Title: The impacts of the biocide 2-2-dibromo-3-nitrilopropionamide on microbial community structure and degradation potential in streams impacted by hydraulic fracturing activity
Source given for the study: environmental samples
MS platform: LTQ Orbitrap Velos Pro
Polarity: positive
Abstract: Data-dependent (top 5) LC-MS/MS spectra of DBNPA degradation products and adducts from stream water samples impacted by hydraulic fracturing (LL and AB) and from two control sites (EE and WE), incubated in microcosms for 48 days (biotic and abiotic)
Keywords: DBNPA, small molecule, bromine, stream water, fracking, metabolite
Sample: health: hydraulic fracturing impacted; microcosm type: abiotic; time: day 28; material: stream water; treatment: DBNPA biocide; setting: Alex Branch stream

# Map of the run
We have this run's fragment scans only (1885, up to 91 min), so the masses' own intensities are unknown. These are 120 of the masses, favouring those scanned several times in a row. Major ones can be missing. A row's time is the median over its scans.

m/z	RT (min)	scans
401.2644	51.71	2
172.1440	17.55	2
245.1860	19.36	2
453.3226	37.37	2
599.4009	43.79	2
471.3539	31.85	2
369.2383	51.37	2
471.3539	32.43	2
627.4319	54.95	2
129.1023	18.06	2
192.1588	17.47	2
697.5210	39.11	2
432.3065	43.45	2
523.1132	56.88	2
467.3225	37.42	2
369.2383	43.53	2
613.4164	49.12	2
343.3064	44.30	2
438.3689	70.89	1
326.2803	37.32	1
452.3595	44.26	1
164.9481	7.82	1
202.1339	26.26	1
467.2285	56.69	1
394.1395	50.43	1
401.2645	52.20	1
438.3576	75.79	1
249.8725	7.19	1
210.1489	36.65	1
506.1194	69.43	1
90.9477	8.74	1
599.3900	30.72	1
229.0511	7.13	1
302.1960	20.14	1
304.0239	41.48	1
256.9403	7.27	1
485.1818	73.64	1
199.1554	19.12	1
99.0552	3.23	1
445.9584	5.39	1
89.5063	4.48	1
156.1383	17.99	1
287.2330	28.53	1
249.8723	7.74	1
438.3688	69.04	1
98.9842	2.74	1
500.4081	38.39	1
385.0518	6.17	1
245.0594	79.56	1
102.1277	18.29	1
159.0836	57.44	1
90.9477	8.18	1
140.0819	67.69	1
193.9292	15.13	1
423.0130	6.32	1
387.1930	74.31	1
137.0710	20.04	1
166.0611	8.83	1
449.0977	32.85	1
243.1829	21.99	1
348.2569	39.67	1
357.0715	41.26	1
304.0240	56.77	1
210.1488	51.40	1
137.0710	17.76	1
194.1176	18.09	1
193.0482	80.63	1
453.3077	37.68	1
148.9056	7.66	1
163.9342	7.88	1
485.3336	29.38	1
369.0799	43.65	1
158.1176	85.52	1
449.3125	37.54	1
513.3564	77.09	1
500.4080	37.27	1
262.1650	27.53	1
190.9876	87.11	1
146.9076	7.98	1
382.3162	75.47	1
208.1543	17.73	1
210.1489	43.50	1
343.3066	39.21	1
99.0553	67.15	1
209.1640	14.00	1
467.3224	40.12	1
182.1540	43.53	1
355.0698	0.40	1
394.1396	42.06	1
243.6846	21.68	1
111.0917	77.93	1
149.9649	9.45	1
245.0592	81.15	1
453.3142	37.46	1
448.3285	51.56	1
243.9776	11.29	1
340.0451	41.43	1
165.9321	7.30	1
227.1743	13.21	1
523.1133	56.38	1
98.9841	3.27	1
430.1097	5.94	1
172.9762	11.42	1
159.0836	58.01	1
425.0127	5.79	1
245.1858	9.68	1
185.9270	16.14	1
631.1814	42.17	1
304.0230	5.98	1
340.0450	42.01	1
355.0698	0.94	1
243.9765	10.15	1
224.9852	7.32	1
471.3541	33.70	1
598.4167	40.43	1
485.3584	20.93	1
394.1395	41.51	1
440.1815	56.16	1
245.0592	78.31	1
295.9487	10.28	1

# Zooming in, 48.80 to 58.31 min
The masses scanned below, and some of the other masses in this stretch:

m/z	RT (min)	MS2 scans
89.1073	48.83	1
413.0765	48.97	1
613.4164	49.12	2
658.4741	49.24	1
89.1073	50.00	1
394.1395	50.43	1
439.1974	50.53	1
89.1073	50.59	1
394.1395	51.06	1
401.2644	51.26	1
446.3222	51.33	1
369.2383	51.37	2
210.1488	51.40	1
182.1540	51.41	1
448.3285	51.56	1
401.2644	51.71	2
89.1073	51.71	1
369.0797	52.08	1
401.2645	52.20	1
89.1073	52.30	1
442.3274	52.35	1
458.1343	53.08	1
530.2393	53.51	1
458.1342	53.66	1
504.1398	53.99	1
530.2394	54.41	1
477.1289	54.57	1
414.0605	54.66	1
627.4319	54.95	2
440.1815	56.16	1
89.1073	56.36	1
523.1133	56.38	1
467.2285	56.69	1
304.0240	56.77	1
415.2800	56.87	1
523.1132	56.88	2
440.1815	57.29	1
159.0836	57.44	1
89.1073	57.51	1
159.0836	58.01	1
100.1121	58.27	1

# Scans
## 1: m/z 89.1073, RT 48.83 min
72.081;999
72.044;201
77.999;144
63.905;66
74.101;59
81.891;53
[M+H]+ of C4H12N2; best candidate, uncertain: Putrescine, NCCCCN. Likely class: Organonitrogen compounds.
Candidates for C4H12N2 [M+H]+, with the chance of each: Putrescine, NCCCCN, p=0.59; none of these, p=0.41
Peak assignments: 72.081 C4H10N+ (NH3 lost)

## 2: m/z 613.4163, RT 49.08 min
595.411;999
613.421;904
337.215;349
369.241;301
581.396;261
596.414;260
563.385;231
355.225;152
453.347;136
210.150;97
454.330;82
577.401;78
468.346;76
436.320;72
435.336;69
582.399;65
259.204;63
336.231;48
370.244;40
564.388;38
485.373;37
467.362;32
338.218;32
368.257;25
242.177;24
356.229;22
Ion C31H57N4O8+, likely [M+H]+ of C31H56N4O8; structure open.

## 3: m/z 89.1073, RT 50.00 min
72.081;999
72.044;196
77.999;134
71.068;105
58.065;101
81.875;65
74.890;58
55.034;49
[M+H]+ of C4H12N2; best candidate, uncertain: Putrescine, NCCCCN. Likely class: Organonitrogen compounds.
Candidates for C4H12N2 [M+H]+, with the chance of each: Putrescine, NCCCCN, p=0.59; none of these, p=0.41
Peak assignments: 58.065 C3H8N+ (CH5N lost); 72.081 C4H10N+ (NH3 lost)

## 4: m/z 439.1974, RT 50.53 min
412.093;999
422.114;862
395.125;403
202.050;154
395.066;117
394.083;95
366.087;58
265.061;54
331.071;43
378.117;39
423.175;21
Tentative composition C23H27N4O5+. A better scan would help confirm this. Some main peaks are unassigned, so the spectrum may be mixed.

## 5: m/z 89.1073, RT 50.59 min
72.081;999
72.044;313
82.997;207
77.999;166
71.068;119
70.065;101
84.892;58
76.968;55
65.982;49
[M+H]+ of C4H12N2; best candidate, uncertain: Putrescine, NCCCCN. Likely class: Organonitrogen compounds.
Candidates for C4H12N2 [M+H]+, with the chance of each: Putrescine, NCCCCN, p=0.59; none of these, p=0.41
Peak assignments: 72.081 C4H10N+ (NH3 lost)

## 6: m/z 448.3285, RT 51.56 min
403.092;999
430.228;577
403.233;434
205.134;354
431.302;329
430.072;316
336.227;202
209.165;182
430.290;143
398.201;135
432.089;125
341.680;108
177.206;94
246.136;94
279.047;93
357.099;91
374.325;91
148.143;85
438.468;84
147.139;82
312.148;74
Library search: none. Formula: undetermined. Losses from the precursor: NH3 to 431.302.

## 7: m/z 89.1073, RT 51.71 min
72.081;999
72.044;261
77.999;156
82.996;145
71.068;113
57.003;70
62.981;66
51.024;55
[M+H]+ of C4H12N2; best candidate, uncertain: Putrescine, NCCCCN.
Candidates for C4H12N2 [M+H]+, with the chance of each: Putrescine, NCCCCN, p=0.59; none of these, p=0.41
Peak assignments: 72.081 C4H10N+ (NH3 lost)

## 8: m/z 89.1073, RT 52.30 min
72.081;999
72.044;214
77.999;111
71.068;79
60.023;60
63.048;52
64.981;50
[M+H]+ of C4H12N2; best candidate, uncertain: Putrescine, NCCCCN.
Candidates for C4H12N2 [M+H]+, with the chance of each: Putrescine, NCCCCN, p=0.59; none of these, p=0.41
Peak assignments: 72.081 C4H10N+ (NH3 lost)

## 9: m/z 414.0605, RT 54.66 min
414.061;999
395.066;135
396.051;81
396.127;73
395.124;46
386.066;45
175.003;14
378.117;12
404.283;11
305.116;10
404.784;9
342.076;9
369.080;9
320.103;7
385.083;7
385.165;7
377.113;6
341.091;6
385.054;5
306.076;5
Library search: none. Formula: undetermined. Losses from the precursor: H2O to 396.051, CO to 386.066.

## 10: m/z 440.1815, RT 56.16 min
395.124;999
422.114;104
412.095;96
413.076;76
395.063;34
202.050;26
Ion C23H26N3O6+, likely [M+H]+ of C23H25N3O6; structure open.
Candidates for C23H25N3O6 [M+H]+, with the chance of each: CCC(O)(C(=O)O)c1cc2n(c(=O)c1CO)Cc1cc3c(CN(C)C)c(O)ccc3nc1-2, p=0.28; none of these, p=0.72
Peak assignments: 395.124 C21H19N2O6+ (C2H7N lost)

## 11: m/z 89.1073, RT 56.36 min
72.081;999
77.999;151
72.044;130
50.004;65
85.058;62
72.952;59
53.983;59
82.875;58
[M+H]+ of C4H12N2; best candidate, uncertain: Putrescine, NCCCCN. Likely class: Organonitrogen compounds.
Candidates for C4H12N2 [M+H]+, with the chance of each: Putrescine, NCCCCN, p=0.58; none of these, p=0.42
Peak assignments: 72.081 C4H10N+ (NH3 lost)

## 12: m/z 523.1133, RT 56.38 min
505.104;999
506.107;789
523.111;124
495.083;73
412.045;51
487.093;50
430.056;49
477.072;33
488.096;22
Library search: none. Formula candidates: C27H20N2NaO8+, score 0.09. Losses from the precursor: H2O to 505.104.

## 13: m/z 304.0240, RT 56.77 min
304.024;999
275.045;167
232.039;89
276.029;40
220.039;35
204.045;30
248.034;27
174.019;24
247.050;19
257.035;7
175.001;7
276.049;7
Likely metal adduct ion.

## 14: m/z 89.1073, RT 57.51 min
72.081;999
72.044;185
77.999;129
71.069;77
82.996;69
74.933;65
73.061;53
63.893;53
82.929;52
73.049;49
[M+H]+ of C4H12N2; best candidate, uncertain: Putrescine, NCCCCN. Likely class: Organonitrogen compounds.
Candidates for C4H12N2 [M+H]+, with the chance of each: Putrescine, NCCCCN, p=0.59; none of these, p=0.41
Peak assignments: 72.081 C4H10N+ (NH3 lost)

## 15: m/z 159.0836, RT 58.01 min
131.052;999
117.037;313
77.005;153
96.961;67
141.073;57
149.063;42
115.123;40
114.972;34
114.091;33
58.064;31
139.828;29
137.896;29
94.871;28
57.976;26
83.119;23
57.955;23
Ion C8H15OS+, likely [M+H]+ of C8H14OS; structure open.
Peak assignments: 77.005 C2H5OS+ (C6H10 lost); 117.037 C5H9OS+ (C3H6 lost); 131.052 C6H11OS+ (C2H4 lost); 141.073 C8H13S+ (H2O lost)

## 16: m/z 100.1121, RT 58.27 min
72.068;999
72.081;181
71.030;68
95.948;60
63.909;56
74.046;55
Ion C6H14N+, likely [M+H]+ of C6H13N; structure open. Some main peaks are unassigned, so the spectrum may be mixed.

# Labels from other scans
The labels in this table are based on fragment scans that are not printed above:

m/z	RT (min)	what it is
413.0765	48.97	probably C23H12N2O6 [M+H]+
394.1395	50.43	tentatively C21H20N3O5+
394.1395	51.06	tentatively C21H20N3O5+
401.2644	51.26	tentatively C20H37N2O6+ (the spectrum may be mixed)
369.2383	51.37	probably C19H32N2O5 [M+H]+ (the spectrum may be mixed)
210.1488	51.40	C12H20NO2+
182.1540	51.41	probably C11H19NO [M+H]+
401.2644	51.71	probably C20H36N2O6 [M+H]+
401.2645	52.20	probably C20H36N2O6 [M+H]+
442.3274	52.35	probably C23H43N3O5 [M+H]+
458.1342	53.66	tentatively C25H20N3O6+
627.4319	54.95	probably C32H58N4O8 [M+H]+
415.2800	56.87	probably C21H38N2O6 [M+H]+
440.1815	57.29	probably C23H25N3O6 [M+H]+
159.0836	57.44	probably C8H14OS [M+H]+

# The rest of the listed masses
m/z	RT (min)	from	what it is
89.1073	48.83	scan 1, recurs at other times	tentatively Putrescine, C4H12N2 [M+H]+ (perhaps background, or a peak's tail)
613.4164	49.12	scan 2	probably C31H56N4O8 [M+H]+
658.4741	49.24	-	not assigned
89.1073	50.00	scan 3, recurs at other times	tentatively Putrescine, C4H12N2 [M+H]+ (perhaps background, or a peak's tail)
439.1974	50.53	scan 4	tentatively C23H27N4O5+ (the spectrum may be mixed)
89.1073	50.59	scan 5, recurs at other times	tentatively Putrescine, C4H12N2 [M+H]+ (perhaps background, or a peak's tail)
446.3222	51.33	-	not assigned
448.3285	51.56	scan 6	not assigned
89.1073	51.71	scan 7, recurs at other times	tentatively Putrescine, C4H12N2 [M+H]+ (perhaps background, or a peak's tail)
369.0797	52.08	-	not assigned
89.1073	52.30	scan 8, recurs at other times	tentatively Putrescine, C4H12N2 [M+H]+ (perhaps background, or a peak's tail)
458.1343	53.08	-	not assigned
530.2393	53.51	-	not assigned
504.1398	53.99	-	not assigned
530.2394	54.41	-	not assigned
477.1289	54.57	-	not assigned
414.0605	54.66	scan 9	not assigned
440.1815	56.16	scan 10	probably C23H25N3O6 [M+H]+
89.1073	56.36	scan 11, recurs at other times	tentatively Putrescine, C4H12N2 [M+H]+ (perhaps background, or a peak's tail)
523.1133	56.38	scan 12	not assigned
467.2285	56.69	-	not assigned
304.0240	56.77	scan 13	probably a metal adduct ion
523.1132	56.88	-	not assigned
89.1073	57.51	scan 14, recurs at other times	tentatively Putrescine, C4H12N2 [M+H]+ (perhaps background, or a peak's tail)
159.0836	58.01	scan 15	probably C8H14OS [M+H]+
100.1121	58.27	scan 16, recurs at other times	probably C6H13N [M+H]+ (the spectrum may be mixed) (perhaps background, or a peak's tail)